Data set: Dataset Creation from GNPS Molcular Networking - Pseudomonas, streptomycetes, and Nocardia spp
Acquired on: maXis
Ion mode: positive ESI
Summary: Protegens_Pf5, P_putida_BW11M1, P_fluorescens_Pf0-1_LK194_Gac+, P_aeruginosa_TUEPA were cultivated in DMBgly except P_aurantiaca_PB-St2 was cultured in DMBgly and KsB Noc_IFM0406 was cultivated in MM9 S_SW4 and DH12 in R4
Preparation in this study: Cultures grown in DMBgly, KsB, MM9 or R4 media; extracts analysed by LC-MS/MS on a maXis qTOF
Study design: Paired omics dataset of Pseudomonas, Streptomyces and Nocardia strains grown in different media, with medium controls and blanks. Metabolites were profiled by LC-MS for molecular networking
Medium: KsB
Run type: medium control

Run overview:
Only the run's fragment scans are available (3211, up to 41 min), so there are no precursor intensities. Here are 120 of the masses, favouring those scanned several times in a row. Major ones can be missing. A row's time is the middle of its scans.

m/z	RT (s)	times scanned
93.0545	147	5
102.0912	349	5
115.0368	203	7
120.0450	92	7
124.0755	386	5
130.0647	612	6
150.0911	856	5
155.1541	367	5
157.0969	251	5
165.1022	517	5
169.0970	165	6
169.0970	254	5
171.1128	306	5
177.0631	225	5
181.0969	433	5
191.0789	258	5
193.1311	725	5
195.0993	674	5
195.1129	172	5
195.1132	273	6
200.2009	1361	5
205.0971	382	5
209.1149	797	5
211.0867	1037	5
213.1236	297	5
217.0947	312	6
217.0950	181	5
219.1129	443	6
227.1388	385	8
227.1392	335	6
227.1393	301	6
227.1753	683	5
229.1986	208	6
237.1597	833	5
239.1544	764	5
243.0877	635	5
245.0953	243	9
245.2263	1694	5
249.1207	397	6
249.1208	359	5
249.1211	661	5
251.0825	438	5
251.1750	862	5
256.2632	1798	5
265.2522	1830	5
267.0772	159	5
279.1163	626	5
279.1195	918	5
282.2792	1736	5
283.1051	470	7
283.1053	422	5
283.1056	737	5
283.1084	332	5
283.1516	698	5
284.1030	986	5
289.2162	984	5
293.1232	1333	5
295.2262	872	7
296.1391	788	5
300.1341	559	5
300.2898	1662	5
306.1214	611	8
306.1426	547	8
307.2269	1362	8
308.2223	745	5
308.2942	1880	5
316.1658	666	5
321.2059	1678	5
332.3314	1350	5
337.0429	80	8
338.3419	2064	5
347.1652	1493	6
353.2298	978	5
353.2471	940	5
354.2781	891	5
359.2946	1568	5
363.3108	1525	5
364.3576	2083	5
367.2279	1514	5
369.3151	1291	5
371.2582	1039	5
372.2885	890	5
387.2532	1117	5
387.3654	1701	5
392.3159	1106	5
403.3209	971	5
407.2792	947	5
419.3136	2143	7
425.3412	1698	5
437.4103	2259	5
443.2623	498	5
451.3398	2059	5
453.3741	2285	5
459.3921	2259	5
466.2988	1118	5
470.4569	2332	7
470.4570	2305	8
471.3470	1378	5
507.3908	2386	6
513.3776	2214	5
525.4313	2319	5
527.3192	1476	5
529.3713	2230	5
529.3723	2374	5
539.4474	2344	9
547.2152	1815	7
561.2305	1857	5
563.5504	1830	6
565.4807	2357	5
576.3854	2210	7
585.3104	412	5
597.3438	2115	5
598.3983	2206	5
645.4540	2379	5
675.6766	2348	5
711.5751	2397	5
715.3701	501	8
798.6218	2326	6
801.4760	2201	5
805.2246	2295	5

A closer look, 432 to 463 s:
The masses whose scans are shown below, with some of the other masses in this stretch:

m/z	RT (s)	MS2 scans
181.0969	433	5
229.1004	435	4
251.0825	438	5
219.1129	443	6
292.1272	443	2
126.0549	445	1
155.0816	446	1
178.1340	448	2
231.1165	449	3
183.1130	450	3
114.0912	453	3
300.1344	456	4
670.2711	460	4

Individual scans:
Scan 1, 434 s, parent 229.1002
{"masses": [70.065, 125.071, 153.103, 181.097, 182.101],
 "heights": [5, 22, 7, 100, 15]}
[M+H]+ of C10H16N2O2S; a weak lead is cyclo(methionylpropyl), CSCCC1NC(=O)C2CCCN2C1=O or something close to it.
Peak formulas, by exact mass:
- m/z 181.097 C9H13N2O2+ (CH4S lost)
- m/z 153.103 C8H13N2O+ (C2H4OS lost)
- m/z 125.071 C6H9N2O+
- m/z 70.065 C4H8N+

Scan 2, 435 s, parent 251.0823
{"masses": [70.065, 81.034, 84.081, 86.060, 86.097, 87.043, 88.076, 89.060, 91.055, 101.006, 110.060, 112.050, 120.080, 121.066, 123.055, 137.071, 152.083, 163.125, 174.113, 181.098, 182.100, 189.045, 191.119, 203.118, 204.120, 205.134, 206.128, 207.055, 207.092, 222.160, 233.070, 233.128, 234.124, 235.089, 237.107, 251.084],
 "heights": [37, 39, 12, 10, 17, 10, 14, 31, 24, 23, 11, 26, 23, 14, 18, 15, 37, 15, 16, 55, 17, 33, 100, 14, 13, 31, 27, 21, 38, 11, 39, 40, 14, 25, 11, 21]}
Appears at about the same time as scan 1, and the two masses fit one molecule, C10H16N2O2S, as [M+H]+ there and [M+Na]+ here. So this ion is probably C10H16N2NaO2S+.

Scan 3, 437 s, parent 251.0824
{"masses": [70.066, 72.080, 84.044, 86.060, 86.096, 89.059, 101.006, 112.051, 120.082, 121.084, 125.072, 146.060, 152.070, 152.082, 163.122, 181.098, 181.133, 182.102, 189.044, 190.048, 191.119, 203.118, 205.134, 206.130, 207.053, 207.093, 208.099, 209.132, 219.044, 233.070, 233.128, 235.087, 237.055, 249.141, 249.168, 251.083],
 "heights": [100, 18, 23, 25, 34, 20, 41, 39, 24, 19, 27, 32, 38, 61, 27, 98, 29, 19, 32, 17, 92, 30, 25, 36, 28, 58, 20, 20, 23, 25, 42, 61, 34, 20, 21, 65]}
Elutes with scan 1, and the two masses fit one molecule, C10H16N2O2S, as [M+H]+ there and [M+Na]+ here. [M+Na]+ of C10H16N2O2S; a weak lead is cyclo(methionylpropyl), CSCCC1NC(=O)C2CCCN2C1=O or something close to it. Another ion of the same compound would help confirm this.
Peak formulas, by exact mass:
- m/z 251.083 C10H16N2NaO2S+ precursor
- m/z 207.093 C9H16N2NaS+ (CO2 lost)
- m/z 181.098 C9H13N2O2+ (CH3NaS lost)
- m/z 163.122 C10H15N2+ (HNaO2S lost)
- m/z 152.070 C8H10NO2+ (C2H6NNaS lost)
- m/z 146.060 C9H8NO+
- m/z 125.072 C6H9N2O+
- m/z 120.082 C8H10N+
- m/z 101.006 C4H5OS+
- m/z 86.096 C5H12N+
- m/z 86.060 C4H8NO+
- m/z 84.044 C4H6NO+
- m/z 70.066 C4H8N+

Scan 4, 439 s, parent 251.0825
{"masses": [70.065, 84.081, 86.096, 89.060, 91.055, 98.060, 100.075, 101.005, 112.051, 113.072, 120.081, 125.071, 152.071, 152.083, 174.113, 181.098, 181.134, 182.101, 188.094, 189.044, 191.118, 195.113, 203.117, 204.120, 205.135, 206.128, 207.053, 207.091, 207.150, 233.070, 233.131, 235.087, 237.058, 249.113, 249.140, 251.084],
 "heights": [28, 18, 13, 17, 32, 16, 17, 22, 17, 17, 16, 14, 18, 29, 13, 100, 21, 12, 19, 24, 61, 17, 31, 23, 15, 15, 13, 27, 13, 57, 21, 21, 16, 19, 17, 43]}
Elutes with scan 1, and the two masses fit one molecule, C10H16N2O2S, as [M+H]+ there and [M+Na]+ here. That would make the ion C10H16N2NaO2S+.

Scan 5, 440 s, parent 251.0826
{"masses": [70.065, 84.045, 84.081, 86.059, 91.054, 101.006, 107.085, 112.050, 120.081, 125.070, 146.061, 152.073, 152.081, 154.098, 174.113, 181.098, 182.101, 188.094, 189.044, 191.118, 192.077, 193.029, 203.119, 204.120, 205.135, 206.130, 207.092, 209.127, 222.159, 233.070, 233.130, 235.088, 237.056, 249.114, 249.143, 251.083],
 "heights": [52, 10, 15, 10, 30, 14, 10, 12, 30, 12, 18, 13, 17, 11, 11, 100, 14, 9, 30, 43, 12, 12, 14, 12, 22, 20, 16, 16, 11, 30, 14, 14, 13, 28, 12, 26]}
Comes out with scan 1, and together they fit one molecule, C10H16N2O2S, as [M+H]+ there and [M+Na]+ here. [M+Na]+ of C10H16N2O2S; a weak lead is cyclo(methionylpropyl), CSCCC1NC(=O)C2CCCN2C1=O or something close to it. Another ion of the same compound would help confirm this.
Peak formulas, by exact mass:
- m/z 251.083 C10H16N2NaO2S+ precursor
- m/z 207.092 C9H16N2NaS+ (CO2 lost)
- m/z 193.029 C8H10NaO2S+ (C2H6N2 lost)
- m/z 181.098 C9H13N2O2+ (CH3NaS lost)
- m/z 146.061 C9H8NO+
- m/z 125.070 C6H9N2O+
- m/z 120.081 C8H10N+
- m/z 107.085 C8H11+
- m/z 101.006 C4H5OS+
- m/z 91.054 C7H7+
- m/z 86.059 C4H8NO+
- m/z 84.081 C5H10N+
- m/z 84.045 C4H6NO+
- m/z 70.065 C4H8N+

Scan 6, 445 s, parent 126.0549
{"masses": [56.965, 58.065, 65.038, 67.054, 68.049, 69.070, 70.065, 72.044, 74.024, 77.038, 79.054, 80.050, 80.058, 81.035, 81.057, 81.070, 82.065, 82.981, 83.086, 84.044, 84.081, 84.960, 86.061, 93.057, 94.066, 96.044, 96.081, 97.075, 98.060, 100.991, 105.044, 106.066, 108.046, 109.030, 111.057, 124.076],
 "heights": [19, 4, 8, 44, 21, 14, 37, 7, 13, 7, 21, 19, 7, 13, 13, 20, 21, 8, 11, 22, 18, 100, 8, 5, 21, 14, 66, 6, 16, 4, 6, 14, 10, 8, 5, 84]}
Composition C6H8NO2+; not identified further. Much of the strong signal is not assigned to this ion.

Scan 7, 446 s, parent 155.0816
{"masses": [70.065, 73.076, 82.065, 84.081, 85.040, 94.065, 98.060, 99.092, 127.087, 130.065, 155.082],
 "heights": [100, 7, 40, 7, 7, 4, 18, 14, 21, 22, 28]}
[M+H]+ of C7H10N2O2; probably Cyclo-prolylglycine, O=C1NCC(=O)N2CCCC12 or a near isomer.
Peak formulas, by exact mass:
- m/z 155.082 C7H11N2O2+ precursor
- m/z 127.087 C6H11N2O+ (CO lost)
- m/z 99.092 C5H11N2+ (C2O2 lost)
- m/z 98.060 C5H8NO+ (C2H3NO lost)
- m/z 85.040 C3H5N2O+ (C4H6O lost)
- m/z 84.081 C5H10N+ (C2HNO2 lost)
- m/z 82.065 C5H8N+ (C2H3NO2 lost)
- m/z 73.076 C3H9N2+ (C4H2O2 lost)
- m/z 70.065 C4H8N+ (C3H3NO2 lost)

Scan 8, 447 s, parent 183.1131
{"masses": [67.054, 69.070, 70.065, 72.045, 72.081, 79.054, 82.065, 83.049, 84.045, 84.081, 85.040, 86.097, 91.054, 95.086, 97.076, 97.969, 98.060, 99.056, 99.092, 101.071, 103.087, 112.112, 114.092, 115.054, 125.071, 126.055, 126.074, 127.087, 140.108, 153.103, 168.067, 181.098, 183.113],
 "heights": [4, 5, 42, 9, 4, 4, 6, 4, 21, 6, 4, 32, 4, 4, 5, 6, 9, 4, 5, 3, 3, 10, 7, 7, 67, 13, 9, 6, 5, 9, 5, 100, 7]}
Ion formula probably C9H15N2O2+. The call may need more than this one scan.
Peak formulas, by exact mass:
- m/z 183.113 C9H15N2O2+ precursor
- m/z 153.103 C8H13N2O+ (CH2O lost)
- m/z 140.108 C8H14NO+ (HNCO lost)
- m/z 127.087 C6H11N2O+ (C3H4O lost)
- m/z 126.055 C6H8NO2+ (C3H7N lost)
- m/z 125.071 C6H9N2O+ (C3H6O lost)
- m/z 114.092 C6H12NO+ (C3H3NO lost)
- m/z 112.112 C7H14N+ (C2HNO2 lost)
- m/z 99.092 C5H11N2+ (C4H4O2 lost)
- m/z 99.056 C4H7N2O+ (C5H8O lost)
- m/z 98.060 C5H8NO+ (C4H7NO lost)
- m/z 97.076 C5H9N2+ (C4H6O2 lost)
- m/z 95.086 C7H11+ (C2H4N2O2 lost)
- m/z 91.054 C7H7+ (C2H8N2O2 lost)
- m/z 86.097 C5H12N+ (C4H3NO2 lost)
- m/z 85.040 C3H5N2O+ (C6H10O lost)
- m/z 84.081 C5H10N+ (C4H5NO2 lost)
- m/z 84.045 C4H6NO+ (C5H9NO lost)
- m/z 82.065 C5H8N+
- m/z 79.054 C6H7+
- m/z 72.081 C4H10N+
- m/z 72.045 C3H6NO+
- m/z 70.065 C4H8N+
- m/z 69.070 C5H9+

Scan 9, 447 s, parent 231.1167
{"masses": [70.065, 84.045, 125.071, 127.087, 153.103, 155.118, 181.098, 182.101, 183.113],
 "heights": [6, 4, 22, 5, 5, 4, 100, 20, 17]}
Ion formula probably C10H19N2O2S+. The call may need more than this one scan.
Structure candidates for C10H18N2O2S [M+H]+, most likely first:
- 0.51 3-(2-methylsulfanylethyl)-6-propan-2-ylpiperazine-2,5-dione, CSCCC1NC(=O)C(C(C)C)NC1=O
- 0.49 none of these
Peak formulas, by exact mass:
- m/z 183.113 C9H15N2O2+ (CH4S lost)
- m/z 181.098 C9H13N2O2+
- m/z 155.118 C8H15N2O+ (C2H4OS lost)
- m/z 153.103 C8H13N2O+ (C2H6OS lost)
- m/z 127.087 C6H11N2O+
- m/z 125.071 C6H9N2O+
- m/z 84.045 C4H6NO+
- m/z 70.065 C4H8N+

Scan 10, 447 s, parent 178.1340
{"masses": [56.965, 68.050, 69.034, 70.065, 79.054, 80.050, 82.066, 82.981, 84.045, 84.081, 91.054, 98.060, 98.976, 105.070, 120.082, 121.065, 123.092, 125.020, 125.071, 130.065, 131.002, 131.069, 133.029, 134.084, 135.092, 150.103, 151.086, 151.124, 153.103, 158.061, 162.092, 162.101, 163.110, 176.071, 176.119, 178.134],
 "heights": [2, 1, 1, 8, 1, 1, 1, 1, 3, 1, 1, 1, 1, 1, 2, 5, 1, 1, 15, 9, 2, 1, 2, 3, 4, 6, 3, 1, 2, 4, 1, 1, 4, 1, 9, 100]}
Ion formula probably C10H16N3+. The call may need more than this one scan.

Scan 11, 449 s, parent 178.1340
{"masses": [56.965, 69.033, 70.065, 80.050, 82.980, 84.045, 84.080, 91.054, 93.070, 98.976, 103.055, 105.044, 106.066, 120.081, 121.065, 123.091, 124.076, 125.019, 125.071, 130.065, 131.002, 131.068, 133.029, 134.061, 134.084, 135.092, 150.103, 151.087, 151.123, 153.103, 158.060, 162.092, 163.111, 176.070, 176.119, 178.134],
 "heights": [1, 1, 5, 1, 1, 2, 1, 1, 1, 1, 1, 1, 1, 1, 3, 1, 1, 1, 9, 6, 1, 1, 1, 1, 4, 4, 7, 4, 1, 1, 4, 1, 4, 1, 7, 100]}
Ion formula probably C10H16N3+. The call may need more than this one scan.

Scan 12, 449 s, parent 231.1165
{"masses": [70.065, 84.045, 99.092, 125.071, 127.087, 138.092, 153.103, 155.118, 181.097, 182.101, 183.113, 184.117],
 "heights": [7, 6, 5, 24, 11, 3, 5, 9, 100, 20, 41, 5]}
Ion formula probably C10H19N2O2S+. The call may need more than this one scan.
Structure candidates for C10H18N2O2S [M+H]+, most likely first:
- 0.51 3-(2-methylsulfanylethyl)-6-propan-2-ylpiperazine-2,5-dione, CSCCC1NC(=O)C(C(C)C)NC1=O
- 0.49 none of these
Peak formulas, by exact mass:
- m/z 183.113 C9H15N2O2+ (CH4S lost)
- m/z 181.097 C9H13N2O2+
- m/z 155.118 C8H15N2O+ (C2H4OS lost)
- m/z 153.103 C8H13N2O+ (C2H6OS lost)
- m/z 127.087 C6H11N2O+
- m/z 125.071 C6H9N2O+
- m/z 99.092 C5H11N2+
- m/z 84.045 C4H6NO+
- m/z 70.065 C4H8N+

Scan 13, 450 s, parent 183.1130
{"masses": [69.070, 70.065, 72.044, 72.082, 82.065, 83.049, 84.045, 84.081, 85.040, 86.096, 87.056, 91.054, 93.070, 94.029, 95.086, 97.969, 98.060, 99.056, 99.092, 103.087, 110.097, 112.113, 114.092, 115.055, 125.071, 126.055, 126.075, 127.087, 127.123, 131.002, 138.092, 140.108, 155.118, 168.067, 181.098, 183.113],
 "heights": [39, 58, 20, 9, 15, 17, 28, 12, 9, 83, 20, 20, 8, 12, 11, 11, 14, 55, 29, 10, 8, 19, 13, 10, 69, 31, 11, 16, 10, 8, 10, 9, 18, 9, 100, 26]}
Ion formula probably C9H15N2O2+. The call may need more than this one scan.
Peak formulas, by exact mass:
- m/z 183.113 C9H15N2O2+ precursor
- m/z 155.118 C8H15N2O+ (CO lost)
- m/z 140.108 C8H14NO+ (HNCO lost)
- m/z 138.092 C8H12NO+ (CH3NO lost)
- m/z 127.123 C7H15N2+ (C2O2 lost)
- m/z 127.087 C6H11N2O+ (C3H4O lost)
- m/z 126.055 C6H8NO2+ (C3H7N lost)
- m/z 125.071 C6H9N2O+ (C3H6O lost)
- m/z 114.092 C6H12NO+ (C3H3NO lost)
- m/z 112.113 C7H14N+ (C2HNO2 lost)
- m/z 110.097 C7H12N+ (C2H3NO2 lost)
- m/z 103.087 C4H11N2O+ (C5H4O lost)
- m/z 99.092 C5H11N2+ (C4H4O2 lost)
- m/z 99.056 C4H7N2O+ (C5H8O lost)
- m/z 98.060 C5H8NO+ (C4H7NO lost)
- m/z 95.086 C7H11+ (C2H4N2O2 lost)
- m/z 94.029 C5H4NO+ (C4H11NO lost)
- m/z 93.070 C7H9+ (C2H6N2O2 lost)
- m/z 91.054 C7H7+ (C2H8N2O2 lost)
- m/z 87.056 C3H7N2O+ (C6H8O lost)
- m/z 86.096 C5H12N+ (C4H3NO2 lost)
- m/z 85.040 C3H5N2O+ (C6H10O lost)
- m/z 84.081 C5H10N+ (C4H5NO2 lost)
- m/z 84.045 C4H6NO+ (C5H9NO lost)
- m/z 83.049 C5H7O+
- m/z 82.065 C5H8N+
- m/z 72.082 C4H10N+
- m/z 72.044 C3H6NO+
- m/z 70.065 C4H8N+
- m/z 69.070 C5H9+

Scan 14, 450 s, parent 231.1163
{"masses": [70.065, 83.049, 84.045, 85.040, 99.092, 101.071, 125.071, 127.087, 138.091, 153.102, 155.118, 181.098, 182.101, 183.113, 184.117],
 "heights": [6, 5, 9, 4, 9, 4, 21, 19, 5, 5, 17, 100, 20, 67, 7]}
Ion formula probably C10H19N2O2S+. The call may need more than this one scan.
Structure candidates for C10H18N2O2S [M+H]+, most likely first:
- 0.51 3-(2-methylsulfanylethyl)-6-propan-2-ylpiperazine-2,5-dione, CSCCC1NC(=O)C(C(C)C)NC1=O
- 0.49 none of these
Peak formulas, by exact mass:
- m/z 183.113 C9H15N2O2+ (CH4S lost)
- m/z 181.098 C9H13N2O2+
- m/z 155.118 C8H15N2O+ (C2H4OS lost)
- m/z 153.102 C8H13N2O+ (C2H6OS lost)
- m/z 138.091 C8H12NO+ (C2H7NOS lost)
- m/z 127.087 C6H11N2O+
- m/z 125.071 C6H9N2O+
- m/z 101.071 C4H9N2O+
- m/z 99.092 C5H11N2+
- m/z 84.045 C4H6NO+
- m/z 83.049 C5H7O+
- m/z 70.065 C4H8N+

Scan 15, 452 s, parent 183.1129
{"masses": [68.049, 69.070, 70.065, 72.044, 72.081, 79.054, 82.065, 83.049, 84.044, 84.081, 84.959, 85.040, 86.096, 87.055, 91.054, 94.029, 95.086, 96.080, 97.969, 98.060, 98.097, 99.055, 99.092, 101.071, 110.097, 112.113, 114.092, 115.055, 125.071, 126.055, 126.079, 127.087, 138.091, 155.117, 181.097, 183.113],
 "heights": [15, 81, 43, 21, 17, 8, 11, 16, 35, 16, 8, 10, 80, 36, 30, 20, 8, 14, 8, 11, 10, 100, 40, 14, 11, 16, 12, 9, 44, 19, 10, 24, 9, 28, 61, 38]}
Ion formula probably C9H15N2O2+.
Peak formulas, by exact mass:
- m/z 183.113 C9H15N2O2+ precursor
- m/z 155.117 C8H15N2O+ (CO lost)
- m/z 138.091 C8H12NO+ (CH3NO lost)
- m/z 127.087 C6H11N2O+ (C3H4O lost)
- m/z 126.055 C6H8NO2+ (C3H7N lost)
- m/z 125.071 C6H9N2O+ (C3H6O lost)
- m/z 114.092 C6H12NO+ (C3H3NO lost)
- m/z 112.113 C7H14N+ (C2HNO2 lost)
- m/z 110.097 C7H12N+ (C2H3NO2 lost)
- m/z 101.071 C4H9N2O+ (C5H6O lost)
- m/z 99.092 C5H11N2+ (C4H4O2 lost)
- m/z 99.055 C4H7N2O+ (C5H8O lost)
- m/z 98.097 C6H12N+ (C3H3NO2 lost)
- m/z 98.060 C5H8NO+ (C4H7NO lost)
- m/z 96.080 C6H10N+ (C3H5NO2 lost)
- m/z 95.086 C7H11+ (C2H4N2O2 lost)
- m/z 94.029 C5H4NO+ (C4H11NO lost)
- m/z 91.054 C7H7+ (C2H8N2O2 lost)
- m/z 87.055 C3H7N2O+ (C6H8O lost)
- m/z 86.096 C5H12N+ (C4H3NO2 lost)
- m/z 85.040 C3H5N2O+ (C6H10O lost)
- m/z 84.081 C5H10N+ (C4H5NO2 lost)
- m/z 84.044 C4H6NO+ (C5H9NO lost)
- m/z 83.049 C5H7O+
- m/z 82.065 C5H8N+
- m/z 79.054 C6H7+
- m/z 72.081 C4H10N+
- m/z 72.044 C3H6NO+
- m/z 70.065 C4H8N+
- m/z 69.070 C5H9+
- m/z 68.049 C4H6N+

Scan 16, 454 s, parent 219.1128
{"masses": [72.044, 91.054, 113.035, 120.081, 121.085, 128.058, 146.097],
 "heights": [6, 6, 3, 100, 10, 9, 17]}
Composition C12H15N2O2+; not identified further. Class: Carboxylic acids and derivatives.
Structure candidates for C12H14N2O2 [M+H]+, most likely first:
- 0.46 Cyclo(L-Phe-Ala), CC1NC(=O)C(Cc2ccccc2)NC1=O
- 0.54 none of these
Peak formulas, by exact mass:
- m/z 146.097 C10H12N+ (C2H3NO2 lost)
- m/z 120.081 C8H10N+ (C4H5NO2 lost)
- m/z 91.054 C7H7+
- m/z 72.044 C3H6NO+

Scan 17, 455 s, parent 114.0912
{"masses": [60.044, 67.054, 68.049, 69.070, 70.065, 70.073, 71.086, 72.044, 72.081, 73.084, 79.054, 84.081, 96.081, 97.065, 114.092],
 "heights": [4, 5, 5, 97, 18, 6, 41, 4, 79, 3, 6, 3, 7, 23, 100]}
Composition C6H12NO+; not identified further.
Peak formulas, by exact mass:
- m/z 114.092 C6H12NO+ precursor
- m/z 97.065 C6H9O+ (NH3 lost)
- m/z 96.081 C6H10N+ (H2O lost)
- m/z 79.054 C6H7+ (H2O + NH3 lost)
- m/z 72.081 C4H10N+ (C2H2O lost)
- m/z 71.086 C5H11+ (HNCO lost)
- m/z 70.065 C4H8N+ (C2H4O lost)
- m/z 69.070 C5H9+ (CH3NO lost)
- m/z 68.049 C4H6N+ (C2H6O lost)
- m/z 67.054 C5H7+ (CH5NO lost)
- m/z 60.044 C2H6NO+ (C4H6 lost)

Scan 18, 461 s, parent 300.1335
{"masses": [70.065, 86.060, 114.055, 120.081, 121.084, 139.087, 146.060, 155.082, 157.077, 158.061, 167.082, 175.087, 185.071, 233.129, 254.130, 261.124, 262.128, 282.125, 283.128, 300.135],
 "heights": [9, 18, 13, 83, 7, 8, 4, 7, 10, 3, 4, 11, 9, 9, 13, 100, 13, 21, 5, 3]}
C16H18N3O3+; most likely C16H17N3O3 as [M+H]+. No structure assigned.
Structure candidates for C16H17N3O3 [M+H]+, most likely first:
- 0.31 O=C1C2CC3(O)c4ccccc4NC3N2C(=O)C2CCCN12
- 0.69 none of these
Peak formulas, by exact mass:
- m/z 300.135 C16H18N3O3+ precursor
- m/z 282.125 C16H16N3O2+ (H2O lost)
- m/z 261.124 C14H17N2O3+ (C2HN lost)
- m/z 254.130 C15H16N3O+ (CH2O2 lost)
- m/z 233.129 C13H17N2O2+ (C3HNO lost)
- m/z 185.071 C11H9N2O+
- m/z 175.087 C10H11N2O+
- m/z 157.077 C10H9N2+
- m/z 155.082 C7H11N2O2+
- m/z 139.087 C7H11N2O+
- m/z 120.081 C8H10N+
- m/z 114.055 C5H8NO2+
- m/z 86.060 C4H8NO+
- m/z 70.065 C4H8N+

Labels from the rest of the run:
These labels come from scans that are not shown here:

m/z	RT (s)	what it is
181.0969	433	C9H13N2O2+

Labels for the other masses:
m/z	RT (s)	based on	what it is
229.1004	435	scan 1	tentatively cyclo(methionylpropyl) or an isomer, C10H16N2O2S [M+H]+
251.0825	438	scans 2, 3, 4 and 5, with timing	probably [M+Na]+ of the molecule that gives 229.1004 (tentatively cyclo(methionylpropyl) or an isomer)
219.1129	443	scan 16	C12H15N2O2+
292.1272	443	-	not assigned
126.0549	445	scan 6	probably C6H8NO2+ (the spectrum may be mixed)
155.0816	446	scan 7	likely Cyclo-prolylglycine or an isomer, C7H10N2O2 [M+H]+
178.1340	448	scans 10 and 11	tentatively C10H16N3+
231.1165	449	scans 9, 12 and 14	tentatively C10H19N2O2S+
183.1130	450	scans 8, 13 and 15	tentatively C9H15N2O2+
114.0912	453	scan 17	C6H12NO+
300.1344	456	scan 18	probably C16H17N3O3 [M+H]+
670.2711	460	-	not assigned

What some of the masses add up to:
- At 435 s, 2 masses probably come from one molecule, tentatively cyclo(methionylpropyl) or an isomer (C10H16N2O2S): 229.1004 [M+H]+ and 251.0825 [M+Na]+.